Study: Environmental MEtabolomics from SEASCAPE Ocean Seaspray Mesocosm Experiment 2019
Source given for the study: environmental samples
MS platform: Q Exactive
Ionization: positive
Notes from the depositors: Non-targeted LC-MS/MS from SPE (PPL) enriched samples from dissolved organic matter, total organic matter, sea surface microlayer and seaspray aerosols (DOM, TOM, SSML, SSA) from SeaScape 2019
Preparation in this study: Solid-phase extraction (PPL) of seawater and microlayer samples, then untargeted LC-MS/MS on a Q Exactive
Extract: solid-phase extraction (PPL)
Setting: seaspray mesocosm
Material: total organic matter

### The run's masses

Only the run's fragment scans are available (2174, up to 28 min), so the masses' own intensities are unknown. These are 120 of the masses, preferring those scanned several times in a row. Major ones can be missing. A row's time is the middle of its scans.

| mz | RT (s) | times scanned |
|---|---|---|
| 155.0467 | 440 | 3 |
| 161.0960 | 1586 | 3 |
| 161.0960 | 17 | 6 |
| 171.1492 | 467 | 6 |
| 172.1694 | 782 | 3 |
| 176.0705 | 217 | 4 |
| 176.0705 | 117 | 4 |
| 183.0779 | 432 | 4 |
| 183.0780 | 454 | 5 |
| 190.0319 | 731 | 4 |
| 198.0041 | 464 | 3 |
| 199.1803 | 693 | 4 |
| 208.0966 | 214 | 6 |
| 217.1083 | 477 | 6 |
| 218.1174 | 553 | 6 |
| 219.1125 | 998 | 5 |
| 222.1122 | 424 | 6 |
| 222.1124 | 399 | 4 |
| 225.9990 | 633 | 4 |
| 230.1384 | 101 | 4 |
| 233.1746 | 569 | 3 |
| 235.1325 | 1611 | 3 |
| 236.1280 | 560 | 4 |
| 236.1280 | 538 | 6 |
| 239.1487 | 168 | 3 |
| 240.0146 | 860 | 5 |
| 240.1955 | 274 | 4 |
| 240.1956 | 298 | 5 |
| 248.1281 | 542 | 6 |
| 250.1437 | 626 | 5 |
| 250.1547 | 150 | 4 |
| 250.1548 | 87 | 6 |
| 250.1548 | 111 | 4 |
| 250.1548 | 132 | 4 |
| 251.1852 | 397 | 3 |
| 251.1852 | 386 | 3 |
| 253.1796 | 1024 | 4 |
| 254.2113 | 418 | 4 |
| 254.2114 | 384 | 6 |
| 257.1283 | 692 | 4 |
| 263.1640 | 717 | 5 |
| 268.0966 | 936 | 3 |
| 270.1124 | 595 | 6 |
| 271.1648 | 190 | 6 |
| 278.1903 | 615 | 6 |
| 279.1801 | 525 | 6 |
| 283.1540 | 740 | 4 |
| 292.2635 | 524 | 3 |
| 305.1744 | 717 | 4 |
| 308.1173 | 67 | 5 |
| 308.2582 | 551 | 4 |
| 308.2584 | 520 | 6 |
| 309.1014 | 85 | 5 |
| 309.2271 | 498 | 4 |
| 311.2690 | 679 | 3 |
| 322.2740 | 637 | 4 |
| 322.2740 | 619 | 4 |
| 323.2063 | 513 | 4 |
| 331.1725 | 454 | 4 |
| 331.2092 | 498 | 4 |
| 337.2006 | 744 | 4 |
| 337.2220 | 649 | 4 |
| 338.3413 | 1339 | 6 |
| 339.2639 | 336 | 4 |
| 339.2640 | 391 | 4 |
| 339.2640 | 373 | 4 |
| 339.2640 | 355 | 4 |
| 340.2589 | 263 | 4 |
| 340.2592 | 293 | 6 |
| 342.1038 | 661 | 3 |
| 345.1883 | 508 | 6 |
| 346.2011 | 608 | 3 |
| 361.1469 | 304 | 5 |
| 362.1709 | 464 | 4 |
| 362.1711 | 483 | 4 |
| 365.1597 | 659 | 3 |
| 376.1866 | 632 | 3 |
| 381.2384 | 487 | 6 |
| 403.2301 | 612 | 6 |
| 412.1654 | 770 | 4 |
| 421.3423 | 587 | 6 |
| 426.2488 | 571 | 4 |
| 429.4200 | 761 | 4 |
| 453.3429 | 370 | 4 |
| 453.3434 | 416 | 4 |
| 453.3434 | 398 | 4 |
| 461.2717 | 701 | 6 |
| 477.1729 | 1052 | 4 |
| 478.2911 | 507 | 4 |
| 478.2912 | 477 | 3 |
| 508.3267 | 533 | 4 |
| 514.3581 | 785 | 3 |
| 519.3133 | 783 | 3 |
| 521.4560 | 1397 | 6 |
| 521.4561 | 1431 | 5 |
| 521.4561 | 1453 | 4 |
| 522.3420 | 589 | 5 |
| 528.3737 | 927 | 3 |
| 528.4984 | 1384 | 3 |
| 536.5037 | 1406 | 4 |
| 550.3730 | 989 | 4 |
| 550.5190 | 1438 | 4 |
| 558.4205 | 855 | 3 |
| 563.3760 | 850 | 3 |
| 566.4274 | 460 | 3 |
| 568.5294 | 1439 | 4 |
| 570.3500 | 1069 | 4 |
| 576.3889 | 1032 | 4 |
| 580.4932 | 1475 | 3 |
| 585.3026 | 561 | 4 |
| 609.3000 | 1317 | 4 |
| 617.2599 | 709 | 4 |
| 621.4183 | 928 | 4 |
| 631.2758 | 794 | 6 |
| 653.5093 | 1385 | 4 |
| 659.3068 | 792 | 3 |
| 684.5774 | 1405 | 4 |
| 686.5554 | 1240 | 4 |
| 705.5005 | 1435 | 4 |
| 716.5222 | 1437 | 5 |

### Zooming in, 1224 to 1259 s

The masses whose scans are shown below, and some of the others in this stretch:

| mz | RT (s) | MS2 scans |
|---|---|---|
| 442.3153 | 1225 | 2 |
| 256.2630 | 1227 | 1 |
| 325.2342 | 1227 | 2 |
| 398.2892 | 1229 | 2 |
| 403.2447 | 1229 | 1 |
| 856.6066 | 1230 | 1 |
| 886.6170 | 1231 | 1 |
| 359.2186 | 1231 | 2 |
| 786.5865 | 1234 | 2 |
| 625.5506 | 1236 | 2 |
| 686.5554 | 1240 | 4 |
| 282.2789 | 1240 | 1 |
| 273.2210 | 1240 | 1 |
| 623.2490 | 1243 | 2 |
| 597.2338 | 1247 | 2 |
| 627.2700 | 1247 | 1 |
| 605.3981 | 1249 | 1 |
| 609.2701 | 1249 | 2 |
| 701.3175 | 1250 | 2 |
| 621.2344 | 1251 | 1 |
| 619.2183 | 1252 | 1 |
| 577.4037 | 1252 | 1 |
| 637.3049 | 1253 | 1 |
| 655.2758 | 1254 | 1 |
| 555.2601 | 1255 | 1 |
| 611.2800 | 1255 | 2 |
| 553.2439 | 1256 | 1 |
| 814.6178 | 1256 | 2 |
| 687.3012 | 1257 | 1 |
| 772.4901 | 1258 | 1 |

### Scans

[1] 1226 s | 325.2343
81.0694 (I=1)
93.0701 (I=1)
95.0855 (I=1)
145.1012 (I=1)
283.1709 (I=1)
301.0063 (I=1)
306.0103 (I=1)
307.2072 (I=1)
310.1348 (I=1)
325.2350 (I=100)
Tentative composition C17H34NaO4+. This scan alone may not settle the call.

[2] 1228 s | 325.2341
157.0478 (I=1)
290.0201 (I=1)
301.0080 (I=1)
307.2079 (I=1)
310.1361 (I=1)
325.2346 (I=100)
Tentative composition C17H34NaO4+. This scan alone may not settle the call.

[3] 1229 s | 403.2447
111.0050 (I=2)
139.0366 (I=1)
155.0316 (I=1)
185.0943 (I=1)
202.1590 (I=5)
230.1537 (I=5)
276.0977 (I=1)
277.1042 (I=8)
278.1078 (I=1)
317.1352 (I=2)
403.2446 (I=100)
Tentative composition C22H36NaO5+. This scan alone may not settle the call. Confidence 0.69.
Fragment ions:
- m/z 111.0050 C3H4NaO3+
- m/z 139.0366 C5H8NaO3+
- m/z 155.0316 C5H8NaO4+
- m/z 185.0943 C11H14NaO+
- m/z 277.1042 C13H18NaO5+
- m/z 317.1352 C16H22NaO5+
- m/z 403.2446 C22H36NaO5+ precursor

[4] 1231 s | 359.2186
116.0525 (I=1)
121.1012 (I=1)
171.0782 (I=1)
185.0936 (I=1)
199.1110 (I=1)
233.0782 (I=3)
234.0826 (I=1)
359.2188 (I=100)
Likely formula C20H32O4 ([M+Na]+, ion C20H32NaO4+). Confidence 0.74.
Fragment ions:
- m/z 121.1012 C9H13+
- m/z 171.0782 C10H12NaO+
- m/z 185.0936 C11H14NaO+
- m/z 233.0782 C11H14NaO4+
- m/z 359.2188 C20H32NaO4+ precursor

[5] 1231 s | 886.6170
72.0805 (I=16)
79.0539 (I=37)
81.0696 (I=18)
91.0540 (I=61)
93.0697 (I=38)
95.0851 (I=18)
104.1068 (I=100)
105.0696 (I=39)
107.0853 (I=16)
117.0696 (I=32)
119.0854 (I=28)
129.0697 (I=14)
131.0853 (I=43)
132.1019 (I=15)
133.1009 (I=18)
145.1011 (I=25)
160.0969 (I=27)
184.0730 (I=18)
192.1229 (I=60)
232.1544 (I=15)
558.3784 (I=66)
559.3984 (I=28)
Tentative composition C55H84NO8+.
Fragment ions:
- m/z 72.0805 C4H10N+
- m/z 79.0539 C6H7+
- m/z 81.0696 C6H9+
- m/z 91.0540 C7H7+
- m/z 93.0697 C7H9+
- m/z 95.0851 C7H11+
- m/z 104.1068 C5H14NO+
- m/z 105.0696 C8H9+
- m/z 107.0853 C8H11+
- m/z 117.0696 C9H9+
- m/z 119.0854 C9H11+
- m/z 129.0697 C10H9+
- m/z 131.0853 C10H11+
- m/z 132.1019 C6H14NO2+
- m/z 133.1009 C10H13+
- m/z 145.1011 C11H13+
- m/z 160.0969 C7H14NO3+
- m/z 192.1229 C8H18NO4+
- m/z 232.1544 C11H22NO4+
- m/z 558.3784 C33H52NO6+
- m/z 559.3984 C34H55O6+

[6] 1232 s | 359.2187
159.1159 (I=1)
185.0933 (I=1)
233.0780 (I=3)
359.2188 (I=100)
Likely formula C20H32O4 ([M+Na]+, ion C20H32NaO4+). Confidence 0.71.
Fragment ions:
- m/z 159.1159 C12H15+
- m/z 185.0933 C11H14NaO+
- m/z 233.0780 C11H14NaO4+
- m/z 359.2188 C20H32NaO4+ precursor

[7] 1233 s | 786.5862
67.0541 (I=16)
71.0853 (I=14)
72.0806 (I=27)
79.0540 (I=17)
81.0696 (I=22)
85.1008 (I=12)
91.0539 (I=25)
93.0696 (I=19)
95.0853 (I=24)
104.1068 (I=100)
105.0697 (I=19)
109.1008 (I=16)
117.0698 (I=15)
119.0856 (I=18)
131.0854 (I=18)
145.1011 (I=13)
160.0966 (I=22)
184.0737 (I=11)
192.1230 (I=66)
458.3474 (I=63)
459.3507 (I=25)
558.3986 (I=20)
Tentative composition C47H80NO8+.
Fragment ions:
- m/z 67.0541 C5H7+
- m/z 71.0853 C5H11+
- m/z 72.0806 C4H10N+
- m/z 79.0540 C6H7+
- m/z 81.0696 C6H9+
- m/z 85.1008 C6H13+
- m/z 91.0539 C7H7+
- m/z 93.0696 C7H9+
- m/z 95.0853 C7H11+
- m/z 104.1068 C5H14NO+
- m/z 105.0697 C8H9+
- m/z 109.1008 C8H13+
- m/z 117.0698 C9H9+
- m/z 119.0856 C9H11+
- m/z 131.0854 C10H11+
- m/z 145.1011 C11H13+
- m/z 160.0966 C7H14NO3+
- m/z 192.1230 C8H18NO4+
- m/z 458.3474 C25H48NO6+
- m/z 558.3986 C30H56NO8+

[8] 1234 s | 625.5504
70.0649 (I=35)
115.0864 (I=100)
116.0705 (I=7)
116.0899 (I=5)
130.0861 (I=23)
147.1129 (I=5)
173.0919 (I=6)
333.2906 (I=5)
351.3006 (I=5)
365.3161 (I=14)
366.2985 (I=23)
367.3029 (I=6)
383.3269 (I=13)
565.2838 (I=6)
Likely formula C37H72N2O5 ([M+H]+, ion C37H73N2O5+). Confidence 0.96. Class: Carboxylic acids and derivatives.
Fragment ions:
- m/z 70.0649 C4H8N+
- m/z 115.0864 C5H11N2O+
- m/z 116.0705 C5H10NO2+
- m/z 130.0861 C6H12NO2+
- m/z 147.1129 C6H15N2O2+
- m/z 173.0919 C7H13N2O3+
- m/z 333.2906 C21H37N2O+
- m/z 351.3006 C21H39N2O2+
- m/z 365.3161 C22H41N2O2+
- m/z 383.3269 C22H43N2O3+
Structure candidates for C37H72N2O5 [M+H]+, most likely first:
- Ornithine-containing lipid, CC(C)CCCCCCCCCCCC(=O)OC(CCCCCCCCCCCC(C)C)CC(=O)NC(CCCN)C(=O)O, p=14%
- CCCCCCCCCCCCCCCC(=O)OC(CCCCCCCC)CCCCCCC(=O)NC(CCCN)C(=O)O, p=4%
- not listed, p=82%

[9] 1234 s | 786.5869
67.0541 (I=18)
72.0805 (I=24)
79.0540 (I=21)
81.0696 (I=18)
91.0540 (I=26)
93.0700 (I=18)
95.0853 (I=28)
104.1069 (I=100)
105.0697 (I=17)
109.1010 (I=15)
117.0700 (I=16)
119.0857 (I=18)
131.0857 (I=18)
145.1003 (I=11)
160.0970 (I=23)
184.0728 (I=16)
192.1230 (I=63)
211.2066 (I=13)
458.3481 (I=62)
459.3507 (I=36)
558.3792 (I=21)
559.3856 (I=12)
Tentative composition C47H80NO8+.
Fragment ions:
- m/z 67.0541 C5H7+
- m/z 72.0805 C4H10N+
- m/z 79.0540 C6H7+
- m/z 81.0696 C6H9+
- m/z 91.0540 C7H7+
- m/z 93.0700 C7H9+
- m/z 95.0853 C7H11+
- m/z 104.1069 C5H14NO+
- m/z 105.0697 C8H9+
- m/z 109.1010 C8H13+
- m/z 117.0700 C9H9+
- m/z 119.0857 C9H11+
- m/z 131.0857 C10H11+
- m/z 145.1003 C11H13+
- m/z 160.0970 C7H14NO3+
- m/z 192.1230 C8H18NO4+
- m/z 458.3481 C25H48NO6+
- m/z 558.3792 C33H52NO6+
- m/z 559.3856 C33H53NO6+•

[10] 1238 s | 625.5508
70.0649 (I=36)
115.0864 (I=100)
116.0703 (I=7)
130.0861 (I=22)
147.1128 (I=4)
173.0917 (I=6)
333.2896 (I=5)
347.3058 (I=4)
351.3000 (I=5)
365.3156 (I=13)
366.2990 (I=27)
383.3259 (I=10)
Likely formula C37H72N2O5 ([M+H]+, ion C37H73N2O5+). Confidence 0.96. Class: Carboxylic acids and derivatives.
Fragment ions:
- m/z 70.0649 C4H8N+
- m/z 115.0864 C5H11N2O+
- m/z 116.0703 C5H10NO2+
- m/z 130.0861 C6H12NO2+
- m/z 147.1128 C6H15N2O2+
- m/z 173.0917 C7H13N2O3+
- m/z 333.2896 C21H37N2O+
- m/z 351.3000 C21H39N2O2+
- m/z 365.3156 C22H41N2O2+
- m/z 366.2990 C22H40NO3+
- m/z 383.3259 C22H43N2O3+
Structure candidates for C37H72N2O5 [M+H]+, most likely first:
- Ornithine-containing lipid, CC(C)CCCCCCCCCCCC(=O)OC(CCCCCCCCCCCC(C)C)CC(=O)NC(CCCN)C(=O)O, p=14%
- CCCCCCCCCCCCCCCC(=O)OC(CCCCCCCC)CCCCCCC(=O)NC(CCCN)C(=O)O, p=4%
- not listed, p=82%

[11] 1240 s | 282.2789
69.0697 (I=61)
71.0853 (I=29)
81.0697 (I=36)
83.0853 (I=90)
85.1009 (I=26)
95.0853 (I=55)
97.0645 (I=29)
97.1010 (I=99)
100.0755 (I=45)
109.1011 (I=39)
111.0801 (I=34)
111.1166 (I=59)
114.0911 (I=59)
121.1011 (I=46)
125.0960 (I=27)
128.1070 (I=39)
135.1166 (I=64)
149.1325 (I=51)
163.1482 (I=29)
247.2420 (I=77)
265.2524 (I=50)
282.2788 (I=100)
A weak lead: FA 18:1 amide, C18H35NO, [M+H]+. Confidence 0.52.
Fragment ions:
- m/z 69.0697 C5H9+
- m/z 71.0853 C5H11+
- m/z 81.0697 C6H9+
- m/z 83.0853 C6H11+
- m/z 85.1009 C6H13+
- m/z 95.0853 C7H11+
- m/z 97.0645 C6H9O+
- m/z 97.1010 C7H13+
- m/z 100.0755 C5H10NO+
- m/z 109.1011 C8H13+
- m/z 111.0801 C7H11O+
- m/z 111.1166 C8H15+
- m/z 114.0911 C6H12NO+
- m/z 121.1011 C9H13+
- m/z 125.0960 C8H13O+
- m/z 128.1070 C7H14NO+
- m/z 135.1166 C10H15+
- m/z 149.1325 C11H17+
- m/z 247.2420 C18H31+
- m/z 265.2524 C18H33O+
- m/z 282.2788 C18H36NO+ precursor

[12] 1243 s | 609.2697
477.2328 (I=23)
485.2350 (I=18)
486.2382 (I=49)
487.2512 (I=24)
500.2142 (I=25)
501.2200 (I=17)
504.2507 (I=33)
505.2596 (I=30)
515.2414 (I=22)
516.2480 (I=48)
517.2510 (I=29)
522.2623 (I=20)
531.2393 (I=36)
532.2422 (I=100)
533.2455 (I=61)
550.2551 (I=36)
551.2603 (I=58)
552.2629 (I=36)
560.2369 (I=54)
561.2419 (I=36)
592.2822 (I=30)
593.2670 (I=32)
Tentative composition C35H37N4O6+.

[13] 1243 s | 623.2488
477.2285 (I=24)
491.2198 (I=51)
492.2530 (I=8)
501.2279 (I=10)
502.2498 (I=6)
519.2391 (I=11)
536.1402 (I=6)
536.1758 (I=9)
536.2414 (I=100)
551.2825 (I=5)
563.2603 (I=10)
Tentative formulas, best first: C30H38F3N4O5S+, score 0.09.

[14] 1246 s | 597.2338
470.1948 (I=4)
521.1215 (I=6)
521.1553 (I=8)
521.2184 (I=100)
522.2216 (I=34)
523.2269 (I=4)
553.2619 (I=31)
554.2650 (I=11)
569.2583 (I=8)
Likely formula C33H32N4O7 ([M+H]+, ion C33H33N4O7+). Confidence 0.75. Class: Tetrapyrroles and derivatives. This scan alone may not settle the call.
Fragment ions:
- m/z 470.1948 C29H28NO5+
- m/z 521.2184 C31H29N4O4+

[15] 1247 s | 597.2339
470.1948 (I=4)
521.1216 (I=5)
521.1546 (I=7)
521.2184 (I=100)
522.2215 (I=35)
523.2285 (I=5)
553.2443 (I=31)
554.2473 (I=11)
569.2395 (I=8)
Likely formula C33H32N4O7 ([M+H]+, ion C33H33N4O7+). Confidence 0.79. Class: Tetrapyrroles and derivatives.
Fragment ions:
- m/z 470.1948 C29H28NO5+
- m/z 521.2184 C31H29N4O4+
- m/z 553.2443 C32H33N4O5+
- m/z 569.2395 C32H33N4O6+
Structure candidates for C33H32N4O7 [M+H]+, most likely first:
- CCC1(C)C(=O)c2cc3nc(cc4[nH]c(c5c6[nH]c(cc1n2)c(C)c6C(=O)OC5=O)C(CCC(=O)OC)C4C)C(C)=C3C=O, p=6%
- CCC1(C)C(=O)c2cc3[nH]c4c(c5[nH]c(cc6nc(cc1n2)C(C=O)=C6C)C(C)C5CCC(=O)OC)C(=O)OC(=O)c4c3C, p=5%
- not listed, p=89%

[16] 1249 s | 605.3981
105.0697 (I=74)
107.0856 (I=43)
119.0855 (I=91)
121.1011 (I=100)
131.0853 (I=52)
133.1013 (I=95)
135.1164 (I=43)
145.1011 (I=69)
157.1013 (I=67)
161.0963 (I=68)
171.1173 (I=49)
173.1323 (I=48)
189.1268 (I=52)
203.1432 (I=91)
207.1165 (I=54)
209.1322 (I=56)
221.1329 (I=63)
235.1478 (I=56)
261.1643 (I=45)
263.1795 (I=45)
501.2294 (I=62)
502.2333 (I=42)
Tentative composition C42H53O3+. Confidence 0.77.
Fragment ions:
- m/z 105.0697 C8H9+
- m/z 107.0856 C8H11+
- m/z 119.0855 C9H11+
- m/z 121.1011 C9H13+
- m/z 131.0853 C10H11+
- m/z 133.1013 C10H13+
- m/z 135.1164 C10H15+
- m/z 145.1011 C11H13+
- m/z 157.1013 C12H13+
- m/z 161.0963 C11H13O+
- m/z 171.1173 C13H15+
- m/z 173.1323 C13H17+
- m/z 189.1268 C13H17O+
- m/z 203.1432 C14H19O+
- m/z 207.1165 C16H15+
- m/z 209.1322 C16H17+
- m/z 221.1329 C17H17+
- m/z 235.1478 C18H19+
- m/z 261.1643 C20H21+
- m/z 263.1795 C20H23+

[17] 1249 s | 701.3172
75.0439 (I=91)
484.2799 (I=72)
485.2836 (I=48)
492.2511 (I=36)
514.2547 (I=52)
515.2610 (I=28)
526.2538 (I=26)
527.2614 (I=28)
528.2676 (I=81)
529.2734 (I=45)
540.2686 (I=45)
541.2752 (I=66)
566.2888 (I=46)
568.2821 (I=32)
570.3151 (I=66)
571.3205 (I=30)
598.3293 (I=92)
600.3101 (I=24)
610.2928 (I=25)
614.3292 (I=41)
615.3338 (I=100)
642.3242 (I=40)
Low-mass fragments fit 75.0439 C3H7O2+. Tentative formulas, best first: C39H49N4O4S2+, score 0.23.

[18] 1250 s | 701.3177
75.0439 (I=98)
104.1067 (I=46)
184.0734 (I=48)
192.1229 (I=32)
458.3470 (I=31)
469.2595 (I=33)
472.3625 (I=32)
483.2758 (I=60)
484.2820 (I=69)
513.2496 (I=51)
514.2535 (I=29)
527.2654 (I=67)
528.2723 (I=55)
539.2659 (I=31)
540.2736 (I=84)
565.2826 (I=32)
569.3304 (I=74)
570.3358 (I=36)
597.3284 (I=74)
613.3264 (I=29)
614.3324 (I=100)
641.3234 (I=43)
Losses from the precursor: C6H10O5 to 539.2659. Low-mass fragments fit 104.1067 C5H14NO+, 75.0439 C3H7O2+. Possible markers: 104.1067 (choline).

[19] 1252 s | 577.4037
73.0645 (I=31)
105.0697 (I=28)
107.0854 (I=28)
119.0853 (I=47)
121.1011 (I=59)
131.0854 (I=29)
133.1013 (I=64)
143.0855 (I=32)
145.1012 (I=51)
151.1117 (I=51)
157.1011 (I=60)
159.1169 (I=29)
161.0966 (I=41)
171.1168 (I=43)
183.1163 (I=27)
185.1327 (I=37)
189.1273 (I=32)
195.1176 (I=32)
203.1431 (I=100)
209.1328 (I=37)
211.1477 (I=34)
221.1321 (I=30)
Tentative formulas, best first: C41H53O2+, score 0.82. The first would be C41H52O2 as [M+H]+. Assuming C41H53O2+: fragments: 221.1321 C17H17+, 211.1477 C16H19+, 209.1328 C16H17+, 203.1431 C14H19O+, 189.1273 C13H17O+, 185.1327 C14H17+, 183.1163 C14H15+, 171.1168 C13H15+, 161.0966 C11H13O+, 159.1169 C12H15+, 157.1011 C12H13+, 151.1117 C10H15O+, 145.1012 C11H13+, 143.0855 C11H11+, 133.1013 C10H13+, 131.0854 C10H11+, 121.1011 C9H13+, 119.0853 C9H11+, 107.0854 C8H11+, 105.0697 C8H9+, 73.0645 C4H9O+. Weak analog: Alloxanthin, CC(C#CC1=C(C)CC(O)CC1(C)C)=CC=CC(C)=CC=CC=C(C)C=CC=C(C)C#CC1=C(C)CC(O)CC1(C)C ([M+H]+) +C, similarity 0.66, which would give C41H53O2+.

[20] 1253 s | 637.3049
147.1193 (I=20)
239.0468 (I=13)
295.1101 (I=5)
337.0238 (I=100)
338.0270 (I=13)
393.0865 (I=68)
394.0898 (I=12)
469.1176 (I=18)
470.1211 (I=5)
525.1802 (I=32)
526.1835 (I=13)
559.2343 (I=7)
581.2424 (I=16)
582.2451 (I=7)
Likely formula C33H50O8P2 ([M+H]+, ion C33H51O8P2+). Confidence 0.79.
Fragment ions:
- m/z 239.0468 C11H12O4P+
- m/z 337.0238 C11H15O8P2+
- m/z 393.0865 C15H23O8P2+
- m/z 469.1176 C21H27O8P2+
- m/z 525.1802 C25H35O8P2+
- m/z 581.2424 C29H43O8P2+
Structure candidates for C33H50O8P2 [M+H]+, most likely first:
- CC(C)(C)c1ccc(OP2(=O)OCC3(CO2)COP(=O)(Oc2ccc(C(C)(C)C)cc2C(C)(C)C)OC3)c(C(C)(C)C)c1, p=48%
- not listed, p=52%

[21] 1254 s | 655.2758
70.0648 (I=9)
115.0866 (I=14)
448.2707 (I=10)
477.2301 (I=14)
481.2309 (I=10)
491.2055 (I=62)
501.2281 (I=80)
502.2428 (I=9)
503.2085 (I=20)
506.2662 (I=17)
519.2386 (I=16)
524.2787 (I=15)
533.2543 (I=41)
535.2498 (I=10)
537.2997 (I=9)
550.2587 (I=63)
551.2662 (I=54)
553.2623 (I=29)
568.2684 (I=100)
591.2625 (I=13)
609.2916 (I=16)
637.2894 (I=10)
Tentative composition C36H39N4O8+. Confidence 0.86.
Fragment ions:
- m/z 70.0648 C4H8N+
- m/z 115.0866 C5H11N2O+
- m/z 477.2301 C32H31NO3+•
- m/z 491.2055 C29H31O7+
- m/z 524.2787 C34H38NO4+
- m/z 550.2587 C35H36NO5+
- m/z 568.2684 C35H38NO6+

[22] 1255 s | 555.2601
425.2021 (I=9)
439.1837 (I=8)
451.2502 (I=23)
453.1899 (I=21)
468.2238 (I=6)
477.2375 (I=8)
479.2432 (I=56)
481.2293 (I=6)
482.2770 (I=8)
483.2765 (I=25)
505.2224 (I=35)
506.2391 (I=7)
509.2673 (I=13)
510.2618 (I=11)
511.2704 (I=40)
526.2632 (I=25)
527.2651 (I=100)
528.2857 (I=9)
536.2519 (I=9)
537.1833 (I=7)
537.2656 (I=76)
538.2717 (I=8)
Losses from the precursor: CO to 527.2651, CO2 to 511.2704.

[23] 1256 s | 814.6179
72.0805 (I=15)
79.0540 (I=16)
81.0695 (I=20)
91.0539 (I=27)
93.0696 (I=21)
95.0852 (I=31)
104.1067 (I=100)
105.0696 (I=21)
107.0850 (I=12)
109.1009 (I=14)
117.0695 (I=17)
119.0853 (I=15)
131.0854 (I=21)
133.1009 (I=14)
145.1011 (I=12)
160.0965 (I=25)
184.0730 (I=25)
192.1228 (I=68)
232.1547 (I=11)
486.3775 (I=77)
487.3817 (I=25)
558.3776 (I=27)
Low-mass fragments fit 160.0965 C7H14NO3+, 145.1011 C11H13+, 133.1009 C10H13+, 131.0854 C10H11+, 119.0853 C9H11+, 117.0695 C9H9+, 109.1009 C8H13+, 107.0850 C8H11+, 105.0696 C8H9+, 104.1067 C5H14NO+, 95.0852 C7H11+, 93.0696 C7H9+, 91.0539 C7H7+, 81.0695 C6H9+, 79.0540 C6H7+, 72.0805 C4H10N+. Possible markers: 104.1067 (choline), 91.0539 (benzyl or tropylium).

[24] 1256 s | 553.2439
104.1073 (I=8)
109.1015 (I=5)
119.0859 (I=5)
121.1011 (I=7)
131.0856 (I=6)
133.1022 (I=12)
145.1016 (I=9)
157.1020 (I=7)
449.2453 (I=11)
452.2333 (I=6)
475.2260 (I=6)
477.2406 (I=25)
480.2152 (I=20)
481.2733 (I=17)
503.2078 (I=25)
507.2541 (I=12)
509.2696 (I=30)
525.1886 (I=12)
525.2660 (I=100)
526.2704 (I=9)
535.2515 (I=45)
Tentative composition C32H33N4O5+. This scan alone may not settle the call.

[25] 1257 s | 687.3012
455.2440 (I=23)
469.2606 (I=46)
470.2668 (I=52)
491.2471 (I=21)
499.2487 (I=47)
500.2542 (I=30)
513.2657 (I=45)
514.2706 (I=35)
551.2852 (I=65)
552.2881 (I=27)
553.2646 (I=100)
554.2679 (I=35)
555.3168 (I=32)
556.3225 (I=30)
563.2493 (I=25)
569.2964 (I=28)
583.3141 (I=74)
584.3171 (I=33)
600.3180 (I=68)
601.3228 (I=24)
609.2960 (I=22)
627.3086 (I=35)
Not annotated.

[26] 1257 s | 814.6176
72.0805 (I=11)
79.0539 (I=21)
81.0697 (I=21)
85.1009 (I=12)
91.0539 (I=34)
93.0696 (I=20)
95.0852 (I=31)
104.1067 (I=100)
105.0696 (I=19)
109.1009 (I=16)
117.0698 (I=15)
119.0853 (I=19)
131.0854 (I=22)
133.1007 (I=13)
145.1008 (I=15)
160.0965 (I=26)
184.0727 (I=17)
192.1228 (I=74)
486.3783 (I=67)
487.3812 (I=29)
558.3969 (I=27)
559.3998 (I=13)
Low-mass fragments fit 160.0965 C7H14NO3+, 145.1008 C11H13+, 133.1007 C10H13+, 131.0854 C10H11+, 119.0853 C9H11+, 117.0698 C9H9+, 109.1009 C8H13+, 105.0696 C8H9+, 104.1067 C5H14NO+, 95.0852 C7H11+, 93.0696 C7H9+, 91.0539 C7H7+, 85.1009 C6H13+, 81.0697 C6H9+, 79.0539 C6H7+, 72.0805 C4H10N+. Possible markers: 104.1067 (choline), 91.0539 (benzyl or tropylium).

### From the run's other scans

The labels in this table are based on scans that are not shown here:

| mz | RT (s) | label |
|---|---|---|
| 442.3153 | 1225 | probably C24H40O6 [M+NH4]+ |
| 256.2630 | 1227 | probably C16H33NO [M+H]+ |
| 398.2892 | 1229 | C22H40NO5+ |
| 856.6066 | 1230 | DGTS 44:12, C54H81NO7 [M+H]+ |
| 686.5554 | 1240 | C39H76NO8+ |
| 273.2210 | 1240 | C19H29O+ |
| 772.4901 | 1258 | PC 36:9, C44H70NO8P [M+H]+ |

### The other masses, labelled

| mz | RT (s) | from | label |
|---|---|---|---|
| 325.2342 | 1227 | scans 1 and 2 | tentatively C17H34NaO4+ |
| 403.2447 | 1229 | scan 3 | tentatively C22H36NaO5+ |
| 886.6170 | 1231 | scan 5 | tentatively C55H84NO8+ |
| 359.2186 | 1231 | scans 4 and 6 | probably C20H32O4 [M+Na]+ |
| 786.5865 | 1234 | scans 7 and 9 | tentatively C47H80NO8+ |
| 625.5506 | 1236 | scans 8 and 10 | probably C37H72N2O5 [M+H]+ |
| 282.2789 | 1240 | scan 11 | tentatively FA 18:1 amide, C18H35NO [M+H]+, usually a lab contaminant |
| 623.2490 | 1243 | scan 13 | unlabelled |
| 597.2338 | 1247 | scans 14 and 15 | probably C33H32N4O7 [M+H]+ |
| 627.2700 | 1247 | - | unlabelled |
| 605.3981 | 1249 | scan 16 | tentatively C42H53O3+ |
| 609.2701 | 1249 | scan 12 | tentatively C35H37N4O6+ |
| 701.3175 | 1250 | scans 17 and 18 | unlabelled |
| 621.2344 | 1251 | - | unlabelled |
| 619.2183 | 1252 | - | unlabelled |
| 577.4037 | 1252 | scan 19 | unlabelled |
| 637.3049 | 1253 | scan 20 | probably C33H50O8P2 [M+H]+ |
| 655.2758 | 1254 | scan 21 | tentatively C36H39N4O8+ |
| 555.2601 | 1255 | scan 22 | unlabelled |
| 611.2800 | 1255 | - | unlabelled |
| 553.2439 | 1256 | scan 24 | tentatively C32H33N4O5+ |
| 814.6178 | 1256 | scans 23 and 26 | unlabelled |
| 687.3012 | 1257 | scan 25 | unlabelled |